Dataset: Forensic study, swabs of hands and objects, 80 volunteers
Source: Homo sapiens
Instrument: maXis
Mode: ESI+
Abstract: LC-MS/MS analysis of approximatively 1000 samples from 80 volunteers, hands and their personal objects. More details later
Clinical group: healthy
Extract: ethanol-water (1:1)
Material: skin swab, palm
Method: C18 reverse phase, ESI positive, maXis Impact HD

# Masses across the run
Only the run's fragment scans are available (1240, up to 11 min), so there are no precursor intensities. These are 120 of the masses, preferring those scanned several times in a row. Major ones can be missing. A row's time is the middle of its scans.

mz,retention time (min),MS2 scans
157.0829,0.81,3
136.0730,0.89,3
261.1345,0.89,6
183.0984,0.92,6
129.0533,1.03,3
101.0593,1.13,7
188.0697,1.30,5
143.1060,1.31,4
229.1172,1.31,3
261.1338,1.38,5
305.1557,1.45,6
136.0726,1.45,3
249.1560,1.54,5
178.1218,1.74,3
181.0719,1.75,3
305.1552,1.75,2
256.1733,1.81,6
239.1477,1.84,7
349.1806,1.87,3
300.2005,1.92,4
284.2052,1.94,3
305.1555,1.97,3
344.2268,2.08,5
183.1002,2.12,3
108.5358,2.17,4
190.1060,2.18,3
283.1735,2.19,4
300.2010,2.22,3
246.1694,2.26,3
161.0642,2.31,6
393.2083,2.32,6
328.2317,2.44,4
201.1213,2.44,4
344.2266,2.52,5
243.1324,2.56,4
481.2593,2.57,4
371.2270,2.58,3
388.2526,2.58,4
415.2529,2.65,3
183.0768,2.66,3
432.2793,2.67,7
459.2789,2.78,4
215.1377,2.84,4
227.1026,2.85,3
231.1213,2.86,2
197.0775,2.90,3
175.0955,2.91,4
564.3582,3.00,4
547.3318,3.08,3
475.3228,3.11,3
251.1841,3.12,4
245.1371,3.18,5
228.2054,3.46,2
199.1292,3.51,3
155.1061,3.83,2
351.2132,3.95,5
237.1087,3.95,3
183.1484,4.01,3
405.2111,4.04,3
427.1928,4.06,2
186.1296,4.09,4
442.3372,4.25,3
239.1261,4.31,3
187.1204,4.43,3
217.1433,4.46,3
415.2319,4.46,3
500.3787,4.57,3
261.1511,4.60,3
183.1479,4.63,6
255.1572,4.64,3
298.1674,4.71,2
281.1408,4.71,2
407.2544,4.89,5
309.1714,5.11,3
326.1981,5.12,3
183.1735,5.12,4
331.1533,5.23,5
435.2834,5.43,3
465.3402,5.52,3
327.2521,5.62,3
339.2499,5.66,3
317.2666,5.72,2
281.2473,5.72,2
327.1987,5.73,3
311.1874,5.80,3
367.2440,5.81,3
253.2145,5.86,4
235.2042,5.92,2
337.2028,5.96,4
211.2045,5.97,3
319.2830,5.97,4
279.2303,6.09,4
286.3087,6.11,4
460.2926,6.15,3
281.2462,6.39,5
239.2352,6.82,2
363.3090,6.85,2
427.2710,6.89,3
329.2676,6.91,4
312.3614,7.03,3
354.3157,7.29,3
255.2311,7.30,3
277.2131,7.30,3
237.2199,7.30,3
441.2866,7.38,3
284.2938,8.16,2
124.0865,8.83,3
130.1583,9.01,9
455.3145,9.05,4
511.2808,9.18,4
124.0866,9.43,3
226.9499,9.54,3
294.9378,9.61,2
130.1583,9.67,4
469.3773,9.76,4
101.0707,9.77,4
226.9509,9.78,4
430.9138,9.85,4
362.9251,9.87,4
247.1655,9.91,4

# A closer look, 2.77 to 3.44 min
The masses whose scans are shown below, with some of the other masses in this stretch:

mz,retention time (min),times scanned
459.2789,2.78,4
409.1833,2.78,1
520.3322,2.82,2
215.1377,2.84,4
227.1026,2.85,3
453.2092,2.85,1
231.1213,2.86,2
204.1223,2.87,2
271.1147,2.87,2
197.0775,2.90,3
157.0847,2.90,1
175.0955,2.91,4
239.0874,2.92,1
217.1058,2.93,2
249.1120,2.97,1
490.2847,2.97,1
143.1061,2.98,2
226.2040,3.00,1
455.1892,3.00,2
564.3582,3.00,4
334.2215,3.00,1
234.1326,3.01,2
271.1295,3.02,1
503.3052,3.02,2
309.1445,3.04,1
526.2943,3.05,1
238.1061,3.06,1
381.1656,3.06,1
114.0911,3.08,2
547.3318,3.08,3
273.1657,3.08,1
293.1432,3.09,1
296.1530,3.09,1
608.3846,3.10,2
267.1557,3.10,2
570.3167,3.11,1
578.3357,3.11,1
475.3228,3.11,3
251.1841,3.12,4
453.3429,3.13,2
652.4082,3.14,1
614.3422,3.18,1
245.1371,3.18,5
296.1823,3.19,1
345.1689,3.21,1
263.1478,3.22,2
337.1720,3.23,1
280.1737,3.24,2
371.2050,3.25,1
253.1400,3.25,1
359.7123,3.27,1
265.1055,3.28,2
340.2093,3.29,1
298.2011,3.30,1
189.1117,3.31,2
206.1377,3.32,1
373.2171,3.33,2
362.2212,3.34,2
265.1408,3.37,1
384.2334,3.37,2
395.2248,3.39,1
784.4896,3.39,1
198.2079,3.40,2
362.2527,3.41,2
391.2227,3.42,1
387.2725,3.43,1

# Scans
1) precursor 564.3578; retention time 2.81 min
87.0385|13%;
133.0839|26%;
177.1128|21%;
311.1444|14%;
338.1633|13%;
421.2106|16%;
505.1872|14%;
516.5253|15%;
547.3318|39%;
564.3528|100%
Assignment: Tentative composition C24H54NO13+. This scan alone may not settle the call. Some main peaks are unassigned, so the spectrum may be mixed.

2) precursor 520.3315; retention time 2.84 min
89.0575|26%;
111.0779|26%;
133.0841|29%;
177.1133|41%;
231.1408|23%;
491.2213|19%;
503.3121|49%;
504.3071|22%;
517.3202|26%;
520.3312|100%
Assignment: Tentative composition C22H50NO12+. This scan alone may not settle the call.

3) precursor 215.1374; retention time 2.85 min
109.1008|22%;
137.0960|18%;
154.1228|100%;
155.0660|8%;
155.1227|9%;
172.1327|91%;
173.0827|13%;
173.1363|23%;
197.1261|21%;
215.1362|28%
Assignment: C10H19N2O3+; most likely C10H18N2O3 as [M+H]+. No structure assigned. This scan alone may not settle the call. (p = 0.83).
Peaks:
  m/z 215.1362 C10H19N2O3+ (precursor)
  m/z 172.1327 C9H18NO2+ (loss of HNCO)
  m/z 154.1228 C9H16NO+ (loss of CH3NO2)
  m/z 137.0960 C9H13O+ (loss of CH6N2O2)
  m/z 109.1008 C8H13+ (loss of C2H6N2O3)

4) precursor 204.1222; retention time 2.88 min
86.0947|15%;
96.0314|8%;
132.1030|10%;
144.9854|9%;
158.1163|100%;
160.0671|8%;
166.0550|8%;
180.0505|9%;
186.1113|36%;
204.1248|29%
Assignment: Composition C9H18NO4+; not identified further. (p = 0.99). Likely class: Carboxylic acids and derivatives.
Peaks:
  m/z 204.1248 C9H18NO4+ (precursor)
  m/z 186.1113 C9H16NO3+ (loss of H2O)
  m/z 158.1163 C8H16NO2+ (loss of CH2O2)

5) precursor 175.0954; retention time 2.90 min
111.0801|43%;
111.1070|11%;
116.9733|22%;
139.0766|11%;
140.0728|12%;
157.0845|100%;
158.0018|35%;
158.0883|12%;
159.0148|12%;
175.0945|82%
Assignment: C8H15O4+; most likely C8H14O4 as [M+H]+. No structure assigned.

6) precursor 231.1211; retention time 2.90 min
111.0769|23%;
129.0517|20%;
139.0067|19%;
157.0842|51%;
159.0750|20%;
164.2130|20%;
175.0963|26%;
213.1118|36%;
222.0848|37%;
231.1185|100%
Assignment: Losses from the precursor: H2O to 213.1118.

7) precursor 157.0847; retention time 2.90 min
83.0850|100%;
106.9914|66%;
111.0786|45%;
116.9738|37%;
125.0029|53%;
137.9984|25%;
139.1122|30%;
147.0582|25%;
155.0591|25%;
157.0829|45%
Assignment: Tentative composition C8H13O3+. Some main peaks are unassigned, so the spectrum may be mixed.

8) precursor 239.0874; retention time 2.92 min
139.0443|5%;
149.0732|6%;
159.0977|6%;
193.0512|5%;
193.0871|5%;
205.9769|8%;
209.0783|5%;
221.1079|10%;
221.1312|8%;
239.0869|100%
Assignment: Tentative composition C10H16NaO5+. This ion alone may not settle the call.

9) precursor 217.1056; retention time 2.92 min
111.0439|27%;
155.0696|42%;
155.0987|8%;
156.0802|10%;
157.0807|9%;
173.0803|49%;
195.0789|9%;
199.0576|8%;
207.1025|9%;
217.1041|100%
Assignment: Tentative composition C9H14N4NaO+.

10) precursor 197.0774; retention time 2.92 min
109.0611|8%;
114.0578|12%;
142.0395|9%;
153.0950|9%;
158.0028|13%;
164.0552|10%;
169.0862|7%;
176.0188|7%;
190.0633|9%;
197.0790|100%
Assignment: Elutes with scan 5, and the two masses fit one molecule, C8H14O4, as [M+H]+ there and [M+Na]+ here. That would make the ion C8H14NaO4+.

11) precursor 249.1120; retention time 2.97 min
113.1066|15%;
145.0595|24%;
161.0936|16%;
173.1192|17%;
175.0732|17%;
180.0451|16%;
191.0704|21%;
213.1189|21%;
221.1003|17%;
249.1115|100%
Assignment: Tentative composition C14H17O4+. Some main peaks are unassigned, so the spectrum may be mixed.

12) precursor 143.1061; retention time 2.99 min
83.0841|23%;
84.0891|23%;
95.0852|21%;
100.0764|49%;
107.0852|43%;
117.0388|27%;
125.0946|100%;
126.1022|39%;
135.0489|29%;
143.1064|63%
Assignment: Composition C8H15O2+; not identified further.

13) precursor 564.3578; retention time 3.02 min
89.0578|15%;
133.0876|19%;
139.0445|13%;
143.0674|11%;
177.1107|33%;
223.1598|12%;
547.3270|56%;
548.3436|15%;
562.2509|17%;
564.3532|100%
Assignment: Tentative composition C24H54NO13+.

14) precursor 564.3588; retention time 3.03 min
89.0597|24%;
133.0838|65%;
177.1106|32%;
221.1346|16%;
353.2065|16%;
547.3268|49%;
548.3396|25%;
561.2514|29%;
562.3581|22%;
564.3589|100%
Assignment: Tentative composition C24H54NO13+. This scan alone may not settle the call.

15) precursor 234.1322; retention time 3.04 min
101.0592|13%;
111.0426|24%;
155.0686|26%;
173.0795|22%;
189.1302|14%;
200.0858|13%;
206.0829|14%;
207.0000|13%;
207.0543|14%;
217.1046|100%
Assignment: Composition C10H20NO5+; not identified further.

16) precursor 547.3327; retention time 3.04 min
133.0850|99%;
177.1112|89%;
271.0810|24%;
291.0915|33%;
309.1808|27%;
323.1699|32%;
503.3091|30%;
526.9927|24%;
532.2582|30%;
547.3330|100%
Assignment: [M+H]+ of C24H50O13; best candidate, uncertain: dodecaethylene glycol, OCCOCCOCCOCCOCCOCCOCCOCCOCCOCCOCCOCCO.

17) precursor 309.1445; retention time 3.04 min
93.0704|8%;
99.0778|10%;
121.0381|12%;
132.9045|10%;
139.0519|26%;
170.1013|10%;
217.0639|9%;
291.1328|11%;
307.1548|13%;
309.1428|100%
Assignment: Losses from the precursor: H2O to 291.1328. Fragments with one fitting formula: 93.0704 C7H9+.

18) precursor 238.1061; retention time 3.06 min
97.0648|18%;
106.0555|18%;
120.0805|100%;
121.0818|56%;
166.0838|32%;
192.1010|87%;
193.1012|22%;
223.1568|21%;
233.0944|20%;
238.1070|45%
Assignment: [M+H]+ of C12H15NO4; a weak lead is N-lactoyl-phenylalanine, CC(O)C(=O)NC(Cc1ccccc1)C(=O)O or something close to it. Some main peaks are unassigned, so the spectrum may be mixed.

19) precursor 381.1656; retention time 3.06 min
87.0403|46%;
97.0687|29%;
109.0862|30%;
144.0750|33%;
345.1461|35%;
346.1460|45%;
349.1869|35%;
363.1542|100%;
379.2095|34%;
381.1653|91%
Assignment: Tentative composition C21H26NaO5+. This scan alone may not settle the call. Some main peaks are unassigned, so the spectrum may be mixed.

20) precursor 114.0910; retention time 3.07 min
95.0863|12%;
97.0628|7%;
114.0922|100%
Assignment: Composition C6H12NO+; not identified further.

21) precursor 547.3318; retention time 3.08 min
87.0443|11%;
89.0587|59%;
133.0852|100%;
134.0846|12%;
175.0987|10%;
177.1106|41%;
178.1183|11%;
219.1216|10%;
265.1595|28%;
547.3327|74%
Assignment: Composition C24H51O13+; not identified further. (p = 0.99). Likely class: Organooxygen compounds.
Peaks:
  m/z 547.3327 C24H51O13+ (precursor)
  m/z 265.1595 C19H21O+
  m/z 219.1216 C10H19O5+
  m/z 177.1106 C8H17O4+
  m/z 133.0852 C6H13O3+
  m/z 89.0587 C4H9O2+
  m/z 87.0443 C4H7O2+

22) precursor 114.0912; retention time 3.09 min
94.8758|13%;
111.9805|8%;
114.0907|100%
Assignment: Composition C6H12NO+; not identified further. This scan alone may not settle the call.

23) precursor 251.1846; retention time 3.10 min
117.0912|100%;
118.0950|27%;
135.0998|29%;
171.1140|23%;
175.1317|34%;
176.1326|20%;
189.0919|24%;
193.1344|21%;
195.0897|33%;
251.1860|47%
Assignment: Fragments with one fitting formula: 117.0912 C6H13O2+.

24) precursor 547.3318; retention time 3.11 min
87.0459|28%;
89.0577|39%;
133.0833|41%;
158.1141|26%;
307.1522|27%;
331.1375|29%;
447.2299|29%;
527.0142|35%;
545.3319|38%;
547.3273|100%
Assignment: Tentative composition C24H51O13+. This scan alone may not settle the call. Some main peaks are unassigned, so the spectrum may be mixed.

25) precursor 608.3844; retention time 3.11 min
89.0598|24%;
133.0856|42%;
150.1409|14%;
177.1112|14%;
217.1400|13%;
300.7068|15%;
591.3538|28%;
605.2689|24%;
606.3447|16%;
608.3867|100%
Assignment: Tentative composition C26H58NO14+.

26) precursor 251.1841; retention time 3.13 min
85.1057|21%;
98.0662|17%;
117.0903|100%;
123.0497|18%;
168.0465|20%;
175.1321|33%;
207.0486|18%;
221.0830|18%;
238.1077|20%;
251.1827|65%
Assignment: Ranked ion formulas (unconfirmed): C12H27O5+, score 0.09.

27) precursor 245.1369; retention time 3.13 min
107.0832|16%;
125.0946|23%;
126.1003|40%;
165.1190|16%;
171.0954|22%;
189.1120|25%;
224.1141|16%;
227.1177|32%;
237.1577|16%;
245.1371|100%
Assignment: Composition C12H21O5+; not identified further. This scan alone may not settle the call. Some main peaks are unassigned, so the spectrum may be mixed.

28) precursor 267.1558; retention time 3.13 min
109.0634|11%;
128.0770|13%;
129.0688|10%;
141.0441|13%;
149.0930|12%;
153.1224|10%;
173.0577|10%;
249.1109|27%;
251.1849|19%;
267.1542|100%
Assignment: Tentative composition C13H24NaO4+. This ion alone may not settle the call.

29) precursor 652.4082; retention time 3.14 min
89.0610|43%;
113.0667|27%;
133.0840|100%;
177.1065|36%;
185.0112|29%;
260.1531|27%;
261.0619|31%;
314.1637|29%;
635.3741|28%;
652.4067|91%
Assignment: Tentative composition C28H62NO15+. This spectrum alone may not be enough to confirm it.

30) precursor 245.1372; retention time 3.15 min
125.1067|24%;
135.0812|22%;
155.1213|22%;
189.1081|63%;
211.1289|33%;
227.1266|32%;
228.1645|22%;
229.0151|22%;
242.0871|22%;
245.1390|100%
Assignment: Composition C12H21O5+; not identified further. This scan alone may not settle the call. Some main peaks are unassigned, so the spectrum may be mixed.

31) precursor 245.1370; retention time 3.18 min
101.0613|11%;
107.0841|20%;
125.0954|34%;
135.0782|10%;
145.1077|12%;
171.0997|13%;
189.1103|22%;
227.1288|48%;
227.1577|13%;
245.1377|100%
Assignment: Composition C12H21O5+; not identified further.

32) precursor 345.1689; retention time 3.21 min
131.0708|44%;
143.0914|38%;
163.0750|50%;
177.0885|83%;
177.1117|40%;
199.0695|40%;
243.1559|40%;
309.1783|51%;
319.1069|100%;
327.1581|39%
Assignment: C20H25O5+; most likely C20H24O5 as [M+H]+. No structure assigned. Some main peaks are unassigned, so the spectrum may be mixed.

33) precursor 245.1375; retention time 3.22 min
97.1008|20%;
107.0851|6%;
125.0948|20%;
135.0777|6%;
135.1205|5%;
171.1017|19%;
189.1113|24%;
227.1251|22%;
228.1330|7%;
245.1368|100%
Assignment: Composition C12H21O5+; not identified further.

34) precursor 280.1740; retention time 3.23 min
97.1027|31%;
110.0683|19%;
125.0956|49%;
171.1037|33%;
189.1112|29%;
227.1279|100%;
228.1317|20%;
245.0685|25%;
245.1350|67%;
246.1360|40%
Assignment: Tentatively the lipid MG 9:1;O2 (C12H22O6, [M+NH4]+). Some main peaks are unassigned, so the spectrum may be mixed.

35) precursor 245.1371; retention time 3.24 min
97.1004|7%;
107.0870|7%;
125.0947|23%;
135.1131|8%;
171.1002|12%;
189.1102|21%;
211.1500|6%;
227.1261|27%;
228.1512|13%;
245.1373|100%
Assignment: Appears at about the same time as scan 34, and together they fit one molecule, C12H22O6, as [M+NH4]+ there and [M+H-H2O]+ here. That would make the ion C12H21O5+.

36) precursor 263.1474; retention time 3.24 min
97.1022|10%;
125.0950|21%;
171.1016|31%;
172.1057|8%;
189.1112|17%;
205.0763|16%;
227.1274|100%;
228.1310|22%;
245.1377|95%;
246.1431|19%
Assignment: Elutes with scan 34, and the two masses fit one molecule, C12H22O6, as [M+NH4]+ there and [M+H]+ here. That would make the ion C12H23O6+.
Peaks:
  m/z 245.1377 C12H21O5+ (loss of H2O)
  m/z 227.1274 C12H19O4+ (loss of 2 H2O)
  m/z 189.1112 C9H17O4+ (loss of C3H6O2)
  m/z 171.1016 C9H15O3+ (loss of C3H8O3)
  m/z 125.0950 C8H13O+ (loss of C4H10O5)

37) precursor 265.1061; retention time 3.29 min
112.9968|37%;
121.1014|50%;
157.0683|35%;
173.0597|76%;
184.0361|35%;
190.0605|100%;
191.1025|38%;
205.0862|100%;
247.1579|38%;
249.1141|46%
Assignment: Losses from the precursor: C2H4O2 to 205.0862. Ranked ion formulas (unconfirmed): C14H17O5+, score 0.82. The first would be C14H16O5 as [M+H]+. If C14H17O5+: fragments: 205.0862 C12H13O3+, 173.0597 C11H9O2+, 121.1014 C9H13+.

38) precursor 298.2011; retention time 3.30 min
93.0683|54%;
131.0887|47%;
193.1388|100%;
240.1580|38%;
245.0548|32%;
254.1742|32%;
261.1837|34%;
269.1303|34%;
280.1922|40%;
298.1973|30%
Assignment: Composition C16H28NO4+; not identified further. This scan alone may not settle the call. Some main peaks are unassigned, so the spectrum may be mixed.

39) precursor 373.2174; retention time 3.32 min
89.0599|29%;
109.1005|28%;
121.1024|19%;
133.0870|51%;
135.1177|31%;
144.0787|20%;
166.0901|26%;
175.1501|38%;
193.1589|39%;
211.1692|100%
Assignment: Fragments with one fitting formula: 109.1005 C8H13+, 89.0599 C4H9O2+.

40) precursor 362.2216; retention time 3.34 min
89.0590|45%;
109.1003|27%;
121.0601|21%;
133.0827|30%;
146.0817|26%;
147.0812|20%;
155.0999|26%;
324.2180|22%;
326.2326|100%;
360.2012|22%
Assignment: Fragments with one fitting formula: 109.1003 C8H13+, 89.0590 C4H9O2+.

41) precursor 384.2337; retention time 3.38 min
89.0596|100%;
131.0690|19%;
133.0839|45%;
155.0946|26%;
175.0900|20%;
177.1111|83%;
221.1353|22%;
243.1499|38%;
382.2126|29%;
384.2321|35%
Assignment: Composition C18H35NNaO6+; not identified further. This ion alone may not settle the call.

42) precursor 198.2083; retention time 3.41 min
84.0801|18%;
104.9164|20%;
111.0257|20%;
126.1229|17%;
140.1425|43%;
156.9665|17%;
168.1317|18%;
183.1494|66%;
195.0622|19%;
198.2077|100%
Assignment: Fragments with one fitting formula: 140.1425 C9H18N+.

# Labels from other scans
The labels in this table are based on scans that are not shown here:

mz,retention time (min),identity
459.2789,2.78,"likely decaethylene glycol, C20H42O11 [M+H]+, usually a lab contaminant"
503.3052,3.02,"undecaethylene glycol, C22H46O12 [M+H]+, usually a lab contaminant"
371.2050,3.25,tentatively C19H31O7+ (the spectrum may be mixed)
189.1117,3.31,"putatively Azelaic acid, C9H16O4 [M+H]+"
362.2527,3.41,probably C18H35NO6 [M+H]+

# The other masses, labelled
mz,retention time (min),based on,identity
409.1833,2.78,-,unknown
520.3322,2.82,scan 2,tentatively C22H50NO12+
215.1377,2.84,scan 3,probably C10H18N2O3 [M+H]+
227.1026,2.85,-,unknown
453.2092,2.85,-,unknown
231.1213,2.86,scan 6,unknown
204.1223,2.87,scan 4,C9H18NO4+
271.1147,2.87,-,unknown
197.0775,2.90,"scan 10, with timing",probably [M+Na]+ of the molecule that gives 175.0955 (C8H14O4)
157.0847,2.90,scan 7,tentatively C8H13O3+ (the spectrum may be mixed)
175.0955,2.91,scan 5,probably C8H14O4 [M+H]+
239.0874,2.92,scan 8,tentatively C10H16NaO5+
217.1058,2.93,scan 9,tentatively C9H14N4NaO+
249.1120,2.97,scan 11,tentatively C14H17O4+ (the spectrum may be mixed)
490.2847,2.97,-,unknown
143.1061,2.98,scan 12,probably C8H15O2+
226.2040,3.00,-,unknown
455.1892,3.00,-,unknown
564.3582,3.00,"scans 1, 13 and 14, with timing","probably [M+NH4]+ of the molecule that gives 547.3318 (tentatively dodecaethylene glycol), usually a lab contaminant"
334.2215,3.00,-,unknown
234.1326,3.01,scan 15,probably C10H20NO5+
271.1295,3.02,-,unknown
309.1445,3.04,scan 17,unknown
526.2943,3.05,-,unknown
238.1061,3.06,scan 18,"tentatively N-lactoyl-phenylalanine or an isomer, C12H15NO4 [M+H]+ (the spectrum may be mixed)"
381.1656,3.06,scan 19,tentatively C21H26NaO5+ (the spectrum may be mixed)
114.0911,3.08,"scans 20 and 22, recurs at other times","probably C6H12NO+ (perhaps background, or a peak's tail)"
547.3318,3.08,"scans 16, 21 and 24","tentatively dodecaethylene glycol, C24H50O13 [M+H]+, usually a lab contaminant"
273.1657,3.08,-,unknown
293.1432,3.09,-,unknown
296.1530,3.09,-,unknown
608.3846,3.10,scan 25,tentatively C26H58NO14+
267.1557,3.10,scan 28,tentatively C13H24NaO4+
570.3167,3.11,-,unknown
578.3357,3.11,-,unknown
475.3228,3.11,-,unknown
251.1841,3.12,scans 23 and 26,unknown
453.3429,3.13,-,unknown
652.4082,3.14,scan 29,tentatively C28H62NO15+
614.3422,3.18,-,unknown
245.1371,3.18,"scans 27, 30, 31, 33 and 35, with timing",probably [M+H-H2O]+ of the molecule that gives 280.1737 (tentatively MG 9:1;O2)
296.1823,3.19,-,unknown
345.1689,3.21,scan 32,probably C20H24O5 [M+H]+ (the spectrum may be mixed)
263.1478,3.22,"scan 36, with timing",probably [M+H]+ of the molecule that gives 280.1737 (tentatively MG 9:1;O2)
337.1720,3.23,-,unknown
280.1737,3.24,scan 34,"tentatively MG 9:1;O2, C12H22O6 [M+NH4]+ (the spectrum may be mixed)"
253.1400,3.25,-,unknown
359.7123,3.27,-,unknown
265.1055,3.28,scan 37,unknown
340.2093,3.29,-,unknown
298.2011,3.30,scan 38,probably C16H28NO4+ (the spectrum may be mixed)
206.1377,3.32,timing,probably [M+NH4]+ of the molecule that gives 189.1117 (putatively Azelaic acid)
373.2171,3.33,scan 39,unknown
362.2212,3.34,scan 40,unknown
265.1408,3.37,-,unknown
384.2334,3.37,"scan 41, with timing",probably [M+Na]+ of the molecule that gives 362.2527 (C18H35NO6)
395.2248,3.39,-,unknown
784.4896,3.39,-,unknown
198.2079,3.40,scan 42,unknown
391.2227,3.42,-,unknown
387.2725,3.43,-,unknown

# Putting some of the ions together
- At 2.91 min, 2 masses probably come from one molecule, C8H14O4: 175.0955 [M+H]+ and 197.0775 [M+Na]+.
- At 3.08 min, 2 masses probably come from one molecule, tentatively dodecaethylene glycol (C24H50O13), usually a lab contaminant: 547.3318 [M+H]+ and 564.3582 [M+NH4]+.
- At 3.24 min, 3 masses probably come from one molecule, tentatively MG 9:1;O2 (C12H22O6): 280.1737 [M+NH4]+, 263.1478 [M+H]+ and 245.1371 [M+H-H2O]+.
- At 3.31 min, 2 masses probably come from one molecule, putatively Azelaic acid (C9H16O4): 189.1117 [M+H]+ and 206.1377 [M+NH4]+.
- At 3.41 min, 2 masses probably come from one molecule, C18H35NO6: 362.2527 [M+H]+ and 384.2334 [M+Na]+.